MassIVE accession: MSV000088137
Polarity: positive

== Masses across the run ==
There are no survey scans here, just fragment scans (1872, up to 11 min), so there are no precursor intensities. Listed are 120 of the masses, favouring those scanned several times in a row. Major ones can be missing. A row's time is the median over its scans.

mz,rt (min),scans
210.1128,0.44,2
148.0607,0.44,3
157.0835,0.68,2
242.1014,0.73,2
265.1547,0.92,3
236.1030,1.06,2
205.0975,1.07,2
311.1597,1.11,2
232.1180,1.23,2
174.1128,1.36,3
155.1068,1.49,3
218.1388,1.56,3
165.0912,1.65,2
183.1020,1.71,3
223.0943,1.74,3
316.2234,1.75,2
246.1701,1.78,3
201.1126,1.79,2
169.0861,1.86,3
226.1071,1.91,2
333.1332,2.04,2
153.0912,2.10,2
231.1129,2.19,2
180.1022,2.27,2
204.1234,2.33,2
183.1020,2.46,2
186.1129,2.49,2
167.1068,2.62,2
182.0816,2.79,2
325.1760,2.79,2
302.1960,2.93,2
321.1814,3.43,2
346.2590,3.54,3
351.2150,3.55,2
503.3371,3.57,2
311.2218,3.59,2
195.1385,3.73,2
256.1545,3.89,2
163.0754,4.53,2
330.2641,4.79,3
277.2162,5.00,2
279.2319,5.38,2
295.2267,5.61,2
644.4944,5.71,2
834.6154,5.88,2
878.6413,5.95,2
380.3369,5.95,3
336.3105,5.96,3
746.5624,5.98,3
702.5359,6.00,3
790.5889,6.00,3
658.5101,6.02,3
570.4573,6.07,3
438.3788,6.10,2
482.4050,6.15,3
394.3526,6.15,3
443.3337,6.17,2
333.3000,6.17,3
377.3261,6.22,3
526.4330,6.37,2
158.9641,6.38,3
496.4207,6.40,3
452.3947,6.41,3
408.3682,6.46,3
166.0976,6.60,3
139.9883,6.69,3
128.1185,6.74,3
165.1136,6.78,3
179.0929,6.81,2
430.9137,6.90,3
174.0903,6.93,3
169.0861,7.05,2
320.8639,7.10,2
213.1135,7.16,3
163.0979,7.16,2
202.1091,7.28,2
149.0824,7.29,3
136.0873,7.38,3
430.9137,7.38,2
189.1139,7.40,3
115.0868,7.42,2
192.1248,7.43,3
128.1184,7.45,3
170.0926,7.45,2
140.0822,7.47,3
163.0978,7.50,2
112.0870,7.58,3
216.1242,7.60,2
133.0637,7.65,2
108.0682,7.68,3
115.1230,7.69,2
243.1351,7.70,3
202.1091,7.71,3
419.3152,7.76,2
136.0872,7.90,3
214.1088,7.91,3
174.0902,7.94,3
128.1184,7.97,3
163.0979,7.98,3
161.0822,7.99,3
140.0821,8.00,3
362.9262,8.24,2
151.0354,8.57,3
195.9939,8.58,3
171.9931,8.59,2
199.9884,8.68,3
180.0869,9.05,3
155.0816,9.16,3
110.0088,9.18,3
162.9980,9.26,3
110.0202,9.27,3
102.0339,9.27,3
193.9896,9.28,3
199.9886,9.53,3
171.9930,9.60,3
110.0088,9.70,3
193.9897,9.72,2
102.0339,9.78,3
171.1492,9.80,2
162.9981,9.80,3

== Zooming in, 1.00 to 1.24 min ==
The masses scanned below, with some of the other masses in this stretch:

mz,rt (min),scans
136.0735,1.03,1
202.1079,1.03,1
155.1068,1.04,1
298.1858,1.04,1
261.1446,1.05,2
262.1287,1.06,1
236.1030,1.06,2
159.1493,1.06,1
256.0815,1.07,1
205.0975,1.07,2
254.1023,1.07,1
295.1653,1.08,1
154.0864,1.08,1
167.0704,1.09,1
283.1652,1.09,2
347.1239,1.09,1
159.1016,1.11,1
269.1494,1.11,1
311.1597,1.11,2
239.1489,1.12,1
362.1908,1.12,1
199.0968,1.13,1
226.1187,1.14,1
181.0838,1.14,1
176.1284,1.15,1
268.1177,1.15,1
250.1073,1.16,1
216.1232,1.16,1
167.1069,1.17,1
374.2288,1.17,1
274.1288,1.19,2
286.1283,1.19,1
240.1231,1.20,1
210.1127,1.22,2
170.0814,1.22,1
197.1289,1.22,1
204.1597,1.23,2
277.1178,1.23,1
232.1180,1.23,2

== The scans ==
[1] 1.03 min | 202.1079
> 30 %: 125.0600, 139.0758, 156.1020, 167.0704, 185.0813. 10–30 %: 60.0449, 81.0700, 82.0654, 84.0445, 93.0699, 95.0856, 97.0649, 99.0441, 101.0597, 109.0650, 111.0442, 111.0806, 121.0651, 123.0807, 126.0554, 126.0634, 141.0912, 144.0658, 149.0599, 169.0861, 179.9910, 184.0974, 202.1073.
Composition C9H16NO4+; not identified further. Estimated probability 0.99.
Annotated peaks: 202.1073 = precursor; 185.0813 = C9H13O4+ loss of NH3; 184.0974 = C9H14NO3+ loss of H2O; 167.0704 = C9H11O3+ loss of H2O + NH3; 156.1020 = C8H14NO2+ loss of CH2O2; 149.0599 = C9H9O2+ loss of 2 H2O + NH3; 141.0912 = C8H13O2+ loss of CH3NO2; 139.0758 = C8H11O2+ loss of CH5NO2; 125.0600 = C7H9O2+ loss of C2H7NO2; 123.0807 = C8H11O+ loss of CH5NO3; 121.0651 = C8H9O+; 111.0806 = C7H11O+ loss of C2H5NO3; 111.0442 = C6H7O2+ loss of C3H9NO2; 109.0650 = C7H9O+ loss of C2H7NO3; 101.0597 = C5H9O2+; 99.0441 = C5H7O2+; 97.0649 = C6H9O+; 95.0856 = C7H11+; 93.0699 = C7H9+; 81.0700 = C6H9+

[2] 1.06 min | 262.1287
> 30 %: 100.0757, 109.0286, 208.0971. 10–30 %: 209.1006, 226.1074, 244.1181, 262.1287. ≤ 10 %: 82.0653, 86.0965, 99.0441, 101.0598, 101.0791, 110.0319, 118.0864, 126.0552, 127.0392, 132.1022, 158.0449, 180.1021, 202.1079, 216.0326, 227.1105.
Ion C11H20NO6+, likely [M+H]+ of C11H19NO6; structure open. Estimated probability 0.95.
Annotated peaks: 262.1287 = precursor; 244.1181 = C11H18NO5+ loss of H2O; 226.1074 = C11H16NO4+ loss of 2 H2O; 208.0971 = C11H14NO3+ loss of 3 H2O; 180.1021 = C10H14NO2+; 126.0552 = C6H8NO2+; 118.0864 = C5H12NO2+; 109.0286 = C6H5O2+; 101.0598 = C5H9O2+; 100.0757 = C5H10NO+; 86.0965 = C5H12N+
Chance of each structure for C11H19NO6 [M+H]+: CC(O)(CC(=O)O)CC(=O)NCCCCC(=O)O (in silico) (14%); none of these (86%)

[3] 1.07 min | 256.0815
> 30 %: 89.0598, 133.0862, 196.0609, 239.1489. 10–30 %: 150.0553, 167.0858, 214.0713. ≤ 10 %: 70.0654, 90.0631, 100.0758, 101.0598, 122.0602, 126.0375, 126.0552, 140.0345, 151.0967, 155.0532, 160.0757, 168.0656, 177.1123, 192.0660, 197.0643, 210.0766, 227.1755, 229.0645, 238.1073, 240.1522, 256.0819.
Composition C11H14NO6+; not identified further. Estimated probability 0.99.
Annotated peaks: 256.0819 = precursor; 214.0713 = C9H12NO5+ loss of C2H2O; 210.0766 = C10H12NO4+ loss of CH2O2; 196.0609 = C9H10NO4+ loss of C2H4O2; 192.0660 = C10H10NO3+ loss of CH2O2 + H2O; 168.0656 = C8H10NO3+ loss of C3H4O3; 160.0757 = C10H10NO+ loss of CH4O5; 150.0553 = C8H8NO2+; 122.0602 = C7H8NO+; 101.0598 = C5H9O2+; 100.0758 = C5H10NO+; 89.0598 = C4H9O2+; 70.0654 = C4H8N+

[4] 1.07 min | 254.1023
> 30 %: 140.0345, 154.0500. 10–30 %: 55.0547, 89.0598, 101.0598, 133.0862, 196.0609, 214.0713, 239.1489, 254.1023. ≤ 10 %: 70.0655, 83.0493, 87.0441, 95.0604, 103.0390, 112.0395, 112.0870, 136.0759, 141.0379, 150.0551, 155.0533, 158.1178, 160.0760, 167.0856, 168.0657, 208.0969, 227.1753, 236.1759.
Ion C12H16NO5+, likely [M+H]+ of C12H15NO5; structure open. Estimated probability 0.97.
Annotated peaks: 254.1023 = precursor; 214.0713 = C9H12NO5+ loss of C3H4; 196.0609 = C9H10NO4+ loss of C3H6O; 160.0760 = C10H10NO+ loss of C2H6O4; 154.0500 = C7H8NO3+; 150.0551 = C8H8NO2+; 140.0345 = C6H6NO3+; 133.0862 = C6H13O3+; 112.0395 = C5H6NO2+; 103.0390 = C4H7O3+; 101.0598 = C5H9O2+; 89.0598 = C4H9O2+; 87.0441 = C4H7O2+; 55.0547 = C4H7+

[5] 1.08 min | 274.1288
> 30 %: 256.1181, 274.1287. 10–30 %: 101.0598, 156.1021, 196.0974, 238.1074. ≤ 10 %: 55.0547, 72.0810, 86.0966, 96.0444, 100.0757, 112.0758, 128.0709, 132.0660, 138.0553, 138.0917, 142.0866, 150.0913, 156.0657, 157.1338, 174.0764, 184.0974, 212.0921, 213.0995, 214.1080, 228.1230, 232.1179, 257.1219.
Composition C12H20NO6+; not identified further. Estimated probability 0.99.
Annotated peaks: 274.1287 = precursor; 256.1181 = C12H18NO5+ loss of H2O; 238.1074 = C12H16NO4+ loss of 2 H2O; 232.1179 = C10H18NO5+ loss of C2H2O; 228.1230 = C11H18NO4+ loss of CH2O2; 214.1080 = C10H16NO4+ loss of C2H4O2; 212.0921 = C10H14NO4+ loss of C2H6O2; 196.0974 = C10H14NO3+ loss of C2H6O3; 184.0974 = C9H14NO3+ loss of C3H6O3; 174.0764 = C7H12NO4+; 156.1021 = C8H14NO2+; 156.0657 = C7H10NO3+; 150.0913 = C9H12NO+; 142.0866 = C7H12NO2+; 138.0917 = C8H12NO+; 138.0553 = C7H8NO2+; 132.0660 = C5H10NO3+; 128.0709 = C6H10NO2+; 112.0758 = C6H10NO+; 101.0598 = C5H9O2+; 100.0757 = C5H10NO+; 96.0444 = C5H6NO+; 86.0966 = C5H12N+; 72.0810 = C4H10N+; 55.0547 = C4H7+

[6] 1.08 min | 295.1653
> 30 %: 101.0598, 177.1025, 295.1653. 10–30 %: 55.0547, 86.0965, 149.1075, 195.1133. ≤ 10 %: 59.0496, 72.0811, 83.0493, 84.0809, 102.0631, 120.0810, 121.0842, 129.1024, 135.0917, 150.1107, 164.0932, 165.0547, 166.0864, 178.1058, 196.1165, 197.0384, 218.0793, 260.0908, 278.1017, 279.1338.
Composition C15H23N2O4+; not identified further. Estimated probability 0.95.
Annotated peaks: 295.1653 = precursor; 195.1133 = C10H15N2O2+; 177.1025 = C10H13N2O+; 166.0864 = C9H12NO2+; 149.1075 = C9H13N2+; 120.0810 = C8H10N+; 101.0598 = C5H9O2+; 86.0965 = C5H12N+; 83.0493 = C5H7O+; 59.0496 = C3H7O+; 55.0547 = C4H7+

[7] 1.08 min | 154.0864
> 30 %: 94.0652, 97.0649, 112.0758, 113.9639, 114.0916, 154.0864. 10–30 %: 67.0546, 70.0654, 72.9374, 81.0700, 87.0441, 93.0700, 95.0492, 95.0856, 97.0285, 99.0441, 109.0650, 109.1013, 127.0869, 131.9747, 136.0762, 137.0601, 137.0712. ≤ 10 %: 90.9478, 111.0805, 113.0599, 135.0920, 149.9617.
Composition C8H12NO2+; not identified further. Estimated probability 0.98.
Annotated peaks: 154.0864 = precursor; 137.0601 = C8H9O2+ loss of NH3; 136.0762 = C8H10NO+ loss of H2O; 113.0599 = C6H9O2+ loss of C2H3N; 112.0758 = C6H10NO+ loss of C2H2O; 111.0805 = C7H11O+ loss of HNCO; 109.0650 = C7H9O+ loss of CH3NO; 99.0441 = C5H7O2+ loss of C3H5N; 97.0649 = C6H9O+ loss of C2H3NO; 97.0285 = C5H5O2+ loss of C3H7N; 95.0856 = C7H11+ loss of CHNO2; 95.0492 = C6H7O+ loss of C2H5NO; 94.0652 = C6H8N+ loss of C2H4O2; 93.0700 = C7H9+ loss of CH3NO2; 87.0441 = C4H7O2+ loss of C4H5N; 81.0700 = C6H9+ loss of C2H3NO2; 70.0654 = C4H8N+ loss of C4H4O2; 67.0546 = C5H7+ loss of C3H5NO2

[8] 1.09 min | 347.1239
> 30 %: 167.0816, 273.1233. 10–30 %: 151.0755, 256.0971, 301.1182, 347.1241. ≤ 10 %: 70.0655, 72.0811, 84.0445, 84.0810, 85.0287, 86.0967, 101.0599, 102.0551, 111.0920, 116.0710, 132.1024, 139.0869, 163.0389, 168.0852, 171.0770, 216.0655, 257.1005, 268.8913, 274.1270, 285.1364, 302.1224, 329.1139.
Ion C17H19N2O6+, likely [M+H]+ of C17H18N2O6; structure open. Estimated probability 0.94.
Annotated peaks: 347.1241 = precursor; 301.1182 = C16H17N2O4+ loss of CH2O2; 273.1233 = C15H17N2O3+ loss of C2H2O3; 256.0971 = C15H14NO3+ loss of C2H5NO3; 216.0655 = C12H10NO3+; 167.0816 = C8H11N2O2+; 163.0389 = C9H7O3+; 151.0755 = C9H11O2+; 139.0869 = C7H11N2O+; 111.0920 = C6H11N2+; 86.0967 = C5H12N+; 84.0810 = C5H10N+; 72.0811 = C4H10N+; 70.0655 = C4H8N+

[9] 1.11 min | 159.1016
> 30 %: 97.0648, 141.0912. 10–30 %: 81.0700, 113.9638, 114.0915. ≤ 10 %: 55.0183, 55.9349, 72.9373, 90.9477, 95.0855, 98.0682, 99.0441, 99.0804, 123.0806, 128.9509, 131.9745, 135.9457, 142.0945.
Ion C8H15O3+, likely [M+H]+ of C8H14O3; structure open. Estimated probability 0.96.
Annotated peaks: 141.0912 = C8H13O2+ loss of H2O; 123.0806 = C8H11O+ loss of 2 H2O; 99.0441 = C5H7O2+ loss of C3H8O; 97.0648 = C6H9O+ loss of C2H6O2; 95.0855 = C7H11+ loss of CH2O2 + H2O; 81.0700 = C6H9+ loss of C2H6O3

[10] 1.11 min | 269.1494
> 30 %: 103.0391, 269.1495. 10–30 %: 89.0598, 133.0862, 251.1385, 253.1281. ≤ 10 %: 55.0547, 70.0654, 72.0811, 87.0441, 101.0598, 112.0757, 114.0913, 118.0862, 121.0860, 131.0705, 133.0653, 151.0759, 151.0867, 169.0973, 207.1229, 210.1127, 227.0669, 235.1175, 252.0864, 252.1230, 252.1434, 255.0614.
Tentative composition C13H21N2O4+. Another ion of the same compound would help confirm this. Estimated probability 0.56.
Annotated peaks: 269.1495 = precursor; 252.1230 = C13H18NO4+ loss of NH3; 251.1385 = C13H19N2O3+ loss of H2O; 210.1127 = C11H16NO3+ loss of C2H5NO; 169.0973 = C8H13N2O2+; 151.0867 = C8H11N2O+; 151.0759 = C9H11O2+; 133.0862 = C6H13O3+; 133.0653 = C9H9O+; 131.0705 = C6H11O3+; 121.0860 = C5H13O3+; 118.0862 = C5H12NO2+; 114.0913 = C6H12NO+; 112.0757 = C6H10NO+; 103.0391 = C4H7O3+; 101.0598 = C5H9O2+; 89.0598 = C4H9O2+; 87.0441 = C4H7O2+; 72.0811 = C4H10N+; 70.0654 = C4H8N+; 55.0547 = C4H7+

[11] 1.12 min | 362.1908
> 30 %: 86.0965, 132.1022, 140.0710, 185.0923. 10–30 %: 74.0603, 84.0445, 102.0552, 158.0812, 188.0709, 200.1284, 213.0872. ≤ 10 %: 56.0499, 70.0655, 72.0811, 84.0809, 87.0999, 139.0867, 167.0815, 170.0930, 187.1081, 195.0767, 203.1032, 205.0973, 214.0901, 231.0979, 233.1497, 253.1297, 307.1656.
Ion C15H28N3O7+, likely [M+H]+ of C15H27N3O7; structure open. Estimated probability 0.94.
Annotated peaks: 233.1497 = C10H21N2O4+; 231.0979 = C9H15N2O5+; 213.0872 = C9H13N2O4+; 203.1032 = C8H15N2O4+; 200.1284 = C10H18NO3+; 195.0767 = C9H11N2O3+; 188.0709 = C11H10NO2+; 187.1081 = C8H15N2O3+; 185.0923 = C8H13N2O3+; 170.0930 = C7H12N3O2+; 167.0815 = C8H11N2O2+; 158.0812 = C7H12NO3+; 140.0710 = C7H10NO2+; 139.0867 = C7H11N2O+; 132.1022 = C6H14NO2+; 102.0552 = C4H8NO2+; 86.0965 = C5H12N+; 84.0809 = C5H10N+; 84.0445 = C4H6NO+; 74.0603 = C3H8NO+; 72.0811 = C4H10N+; 70.0655 = C4H8N+; 56.0499 = C3H6N+
Chance of each structure for C15H27N3O7 [M+H]+: Glu-Thr-Leu, CC(C)CC(NC(=O)C(NC(=O)C(N)CCC(=O)O)C(C)O)C(=O)O (7%); Glu-Thr-Ile, CCC(C)C(NC(=O)C(NC(=O)C(N)CCC(=O)O)C(C)O)C(=O)O (4%); none of these (89%)

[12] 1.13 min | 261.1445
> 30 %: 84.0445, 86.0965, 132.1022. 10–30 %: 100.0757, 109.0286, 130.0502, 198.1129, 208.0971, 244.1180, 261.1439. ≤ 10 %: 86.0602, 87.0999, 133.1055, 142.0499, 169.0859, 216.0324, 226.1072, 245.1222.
Tentative: gamma-Glutamylleucine (C11H20N2O5, [M+H]+), CC(C)CC(NC(=O)CCC(N)C(=O)O)C(=O)O, or a close isomer.
Annotated peaks: 261.1439 = precursor; 244.1180 = C11H18NO5+ loss of NH3; 198.1129 = C10H16NO3+ loss of CH5NO2; 169.0859 = C9H13O3+ loss of C2H8N2O2; 142.0499 = C6H8NO3+; 132.1022 = C6H14NO2+; 130.0502 = C5H8NO3+; 86.0965 = C5H12N+; 86.0602 = C4H8NO+; 84.0445 = C4H6NO+

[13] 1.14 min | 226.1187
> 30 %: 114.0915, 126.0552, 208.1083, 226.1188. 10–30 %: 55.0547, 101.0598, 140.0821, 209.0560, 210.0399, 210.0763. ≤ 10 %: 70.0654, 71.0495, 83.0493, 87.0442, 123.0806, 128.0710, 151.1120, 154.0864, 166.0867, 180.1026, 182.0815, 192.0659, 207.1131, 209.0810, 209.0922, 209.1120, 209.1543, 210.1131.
Ion C10H16N3O3+, likely [M+H]+ of C10H15N3O3; structure open. Estimated probability 0.90.
Annotated peaks: 226.1188 = precursor; 209.0922 = C10H13N2O3+ loss of NH3; 208.1083 = C10H14N3O2+ loss of H2O; 182.0815 = C9H12NO3+ loss of CH4N2; 140.0821 = C6H10N3O+ loss of C4H6O2; 126.0552 = C6H8NO2+; 123.0806 = C8H11O+; 114.0915 = C6H12NO+; 101.0598 = C5H9O2+; 87.0442 = C4H7O2+; 83.0493 = C5H7O+; 70.0654 = C4H8N+; 55.0547 = C4H7+

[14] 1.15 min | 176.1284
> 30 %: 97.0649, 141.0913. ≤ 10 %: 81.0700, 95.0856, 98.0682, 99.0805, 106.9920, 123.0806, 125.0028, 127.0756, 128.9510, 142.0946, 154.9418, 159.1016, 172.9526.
Comes out with scan 9, and together they fit one molecule, C8H14O3, as [M+H]+ there and [M+NH4]+ here. The ion is then C8H18NO3+.
Annotated peaks: 159.1016 = C8H15O3+ loss of NH3; 141.0913 = C8H13O2+ loss of H2O + NH3; 127.0756 = C7H11O2+; 123.0806 = C8H11O+ loss of 2 H2O + NH3; 99.0805 = C6H11O+ loss of C2H7NO2; 97.0649 = C6H9O+; 95.0856 = C7H11+; 81.0700 = C6H9+
Chance of each structure for C8H14O3 [M+NH4]+: 5-ethyl-5-[(1R)-1-hydroxyethyl]oxolan-2-one, CCC1(C(C)O)CCC(=O)O1 (5%); 4-ethyl-5-oxohexanoic acid, CCC(CCC(=O)O)C(C)=O (5%); 6-(1-hydroxyethyl)-5-methyloxan-2-one, CC(O)C1OC(=O)CCC1C (4%); none of these (86%)

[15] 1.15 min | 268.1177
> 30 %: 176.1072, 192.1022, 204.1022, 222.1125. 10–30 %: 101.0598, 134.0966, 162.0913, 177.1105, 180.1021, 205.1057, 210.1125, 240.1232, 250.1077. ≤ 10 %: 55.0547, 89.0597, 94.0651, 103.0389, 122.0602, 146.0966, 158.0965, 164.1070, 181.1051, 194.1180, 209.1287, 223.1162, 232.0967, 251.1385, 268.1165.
Composition C13H18NO5+; not identified further. Estimated probability 0.99.
Annotated peaks: 268.1165 = precursor; 250.1077 = C13H16NO4+ loss of H2O; 240.1232 = C12H18NO4+ loss of CO; 232.0967 = C13H14NO3+ loss of 2 H2O; 222.1125 = C12H16NO3+ loss of CH2O2; 210.1125 = C11H16NO3+ loss of C2H2O2; 204.1022 = C12H14NO2+ loss of CH2O2 + H2O; 194.1180 = C11H16NO2+ loss of C2H2O3; 192.1022 = C11H14NO2+ loss of C2H4O3; 180.1021 = C10H14NO2+ loss of C3H4O3; 176.1072 = C11H14NO+ loss of C2H4O4; 164.1070 = C10H14NO+; 162.0913 = C10H12NO+; 158.0965 = C11H12N+; 146.0966 = C10H12N+; 134.0966 = C9H12N+; 122.0602 = C7H8NO+; 103.0389 = C4H7O3+; 101.0598 = C5H9O2+; 94.0651 = C6H8N+; 89.0597 = C4H9O2+; 55.0547 = C4H7+

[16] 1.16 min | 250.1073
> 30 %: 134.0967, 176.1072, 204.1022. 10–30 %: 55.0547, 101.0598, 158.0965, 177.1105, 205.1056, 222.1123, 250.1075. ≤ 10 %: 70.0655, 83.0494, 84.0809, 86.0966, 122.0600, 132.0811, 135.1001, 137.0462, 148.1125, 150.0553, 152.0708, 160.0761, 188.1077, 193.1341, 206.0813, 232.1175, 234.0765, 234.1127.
Composition C13H16NO4+; not identified further. Estimated probability 1.00.
Annotated peaks: 250.1075 = precursor; 222.1123 = C12H16NO3+ loss of CO; 206.0813 = C11H12NO3+ loss of C2H4O; 204.1022 = C12H14NO2+ loss of CH2O2; 188.1077 = C12H14NO+ loss of CH2O3; 176.1072 = C11H14NO+ loss of C2H2O3; 158.0965 = C11H12N+ loss of C2H4O4; 152.0708 = C8H10NO2+ loss of C5H6O2; 150.0553 = C8H8NO2+; 148.1125 = C10H14N+; 134.0967 = C9H12N+; 132.0811 = C9H10N+; 101.0598 = C5H9O2+; 86.0966 = C5H12N+; 84.0809 = C5H10N+; 83.0494 = C5H7O+; 55.0547 = C4H7+

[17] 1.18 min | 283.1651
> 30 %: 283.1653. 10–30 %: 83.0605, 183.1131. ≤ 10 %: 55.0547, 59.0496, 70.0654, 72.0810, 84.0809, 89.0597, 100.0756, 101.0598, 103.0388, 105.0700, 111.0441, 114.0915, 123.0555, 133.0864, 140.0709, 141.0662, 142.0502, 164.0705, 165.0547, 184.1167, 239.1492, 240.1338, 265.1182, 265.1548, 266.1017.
Tentative composition C14H23N2O4+. Estimated probability 0.64.
Annotated peaks: 283.1653 = precursor; 265.1548 = C14H21N2O3+ loss of H2O; 183.1131 = C9H15N2O2+; 165.0547 = C9H9O3+; 142.0502 = C6H8NO3+; 141.0662 = C6H9N2O2+; 140.0709 = C7H10NO2+; 123.0555 = C6H7N2O+; 114.0915 = C6H12NO+; 111.0441 = C6H7O2+; 103.0388 = C4H7O3+; 101.0598 = C5H9O2+; 100.0756 = C5H10NO+; 83.0605 = C4H7N2+; 72.0810 = C4H10N+; 70.0654 = C4H8N+; 59.0496 = C3H7O+; 55.0547 = C4H7+

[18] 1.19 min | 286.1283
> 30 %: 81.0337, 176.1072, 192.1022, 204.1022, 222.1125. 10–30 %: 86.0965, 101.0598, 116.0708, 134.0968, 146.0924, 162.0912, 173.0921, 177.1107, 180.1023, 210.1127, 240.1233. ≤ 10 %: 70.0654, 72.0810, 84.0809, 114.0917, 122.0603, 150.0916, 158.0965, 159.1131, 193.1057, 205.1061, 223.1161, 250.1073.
Ion C13H20NO6+, likely [M+H]+ of C13H19NO6; structure open. Estimated probability 0.95.
Annotated peaks: 250.1073 = C13H16NO4+ loss of 2 H2O; 240.1233 = C12H18NO4+ loss of CH2O2; 222.1125 = C12H16NO3+ loss of CH2O2 + H2O; 210.1127 = C11H16NO3+ loss of C2H4O3; 204.1022 = C12H14NO2+; 192.1022 = C11H14NO2+ loss of C2H6O4; 180.1023 = C10H14NO2+; 176.1072 = C11H14NO+; 162.0912 = C10H12NO+; 158.0965 = C11H12N+; 150.0916 = C9H12NO+; 134.0968 = C9H12N+; 122.0603 = C7H8NO+; 116.0708 = C5H10NO2+; 114.0917 = C6H12NO+; 101.0598 = C5H9O2+; 86.0965 = C5H12N+; 84.0809 = C5H10N+; 81.0337 = C5H5O+; 72.0810 = C4H10N+; 70.0654 = C4H8N+

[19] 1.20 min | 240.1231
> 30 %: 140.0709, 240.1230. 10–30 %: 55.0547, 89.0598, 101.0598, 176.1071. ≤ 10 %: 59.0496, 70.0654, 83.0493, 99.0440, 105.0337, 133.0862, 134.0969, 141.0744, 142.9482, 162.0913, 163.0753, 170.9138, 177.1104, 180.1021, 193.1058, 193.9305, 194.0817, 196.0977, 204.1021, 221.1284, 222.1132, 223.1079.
Composition C12H18NO4+; not identified further. Estimated probability 0.93.
Annotated peaks: 240.1230 = precursor; 222.1132 = C12H16NO3+ loss of H2O; 204.1021 = C12H14NO2+ loss of 2 H2O; 196.0977 = C10H14NO3+ loss of C2H4O; 194.0817 = C10H12NO3+ loss of C2H6O; 180.1021 = C10H14NO2+ loss of C2H4O2; 176.1071 = C11H14NO+ loss of CH2O2 + H2O; 163.0753 = C10H11O2+ loss of C2H7NO2; 162.0913 = C10H12NO+ loss of C2H6O3; 140.0709 = C7H10NO2+; 134.0969 = C9H12N+; 133.0862 = C6H13O3+; 105.0337 = C7H5O+; 101.0598 = C5H9O2+; 99.0440 = C5H7O2+; 89.0598 = C4H9O2+; 83.0493 = C5H7O+; 70.0654 = C4H8N+; 59.0496 = C3H7O+; 55.0547 = C4H7+

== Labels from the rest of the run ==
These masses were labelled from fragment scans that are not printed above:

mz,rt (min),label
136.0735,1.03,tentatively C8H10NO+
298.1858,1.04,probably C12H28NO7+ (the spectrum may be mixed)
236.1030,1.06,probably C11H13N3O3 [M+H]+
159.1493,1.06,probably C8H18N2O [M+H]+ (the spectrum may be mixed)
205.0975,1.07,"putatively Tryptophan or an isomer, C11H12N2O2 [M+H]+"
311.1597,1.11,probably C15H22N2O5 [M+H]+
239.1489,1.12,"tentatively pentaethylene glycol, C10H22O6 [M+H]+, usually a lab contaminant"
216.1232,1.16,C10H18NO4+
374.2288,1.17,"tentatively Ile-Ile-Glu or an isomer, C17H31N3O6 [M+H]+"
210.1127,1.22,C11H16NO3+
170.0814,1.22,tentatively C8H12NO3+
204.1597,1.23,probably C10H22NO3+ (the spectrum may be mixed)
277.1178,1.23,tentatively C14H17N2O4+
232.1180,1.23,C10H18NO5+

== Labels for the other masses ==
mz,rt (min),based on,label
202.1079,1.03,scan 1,C9H16NO4+
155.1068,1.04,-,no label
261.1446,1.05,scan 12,"tentatively gamma-Glutamylleucine or an isomer, C11H20N2O5 [M+H]+"
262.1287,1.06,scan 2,probably C11H19NO6 [M+H]+
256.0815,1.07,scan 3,C11H14NO6+
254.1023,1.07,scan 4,probably C12H15NO5 [M+H]+
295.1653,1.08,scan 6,C15H23N2O4+
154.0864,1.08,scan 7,C8H12NO2+
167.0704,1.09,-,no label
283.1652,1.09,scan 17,tentatively C14H23N2O4+
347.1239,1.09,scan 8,probably C17H18N2O6 [M+H]+
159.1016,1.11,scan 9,probably C8H14O3 [M+H]+
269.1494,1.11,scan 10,tentatively C13H21N2O4+
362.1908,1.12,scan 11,probably C15H27N3O7 [M+H]+
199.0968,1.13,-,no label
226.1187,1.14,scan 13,probably C10H15N3O3 [M+H]+
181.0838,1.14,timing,probably [M+Na]+ of the molecule that gives 159.1016 (C8H14O3)
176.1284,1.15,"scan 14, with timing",probably [M+NH4]+ of the molecule that gives 159.1016 (C8H14O3)
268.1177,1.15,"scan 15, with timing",probably [M+H-H2O]+ of the molecule that gives 286.1283 (C13H19NO6)
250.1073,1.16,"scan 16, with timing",probably [M+H-2H2O]+ of the molecule that gives 286.1283 (C13H19NO6)
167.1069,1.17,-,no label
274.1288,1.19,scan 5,C12H20NO6+
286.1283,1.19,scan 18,probably C13H19NO6 [M+H]+
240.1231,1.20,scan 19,C12H18NO4+
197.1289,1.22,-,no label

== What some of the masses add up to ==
- At 1.11 min, 3 masses probably come from one molecule, C8H14O3: 159.1016 [M+H]+, 181.0838 [M+Na]+ and 176.1284 [M+NH4]+.
- At 1.19 min, 3 masses probably come from one molecule, C13H19NO6: 286.1283 [M+H]+, 268.1177 [M+H-H2O]+ and 250.1073 [M+H-2H2O]+.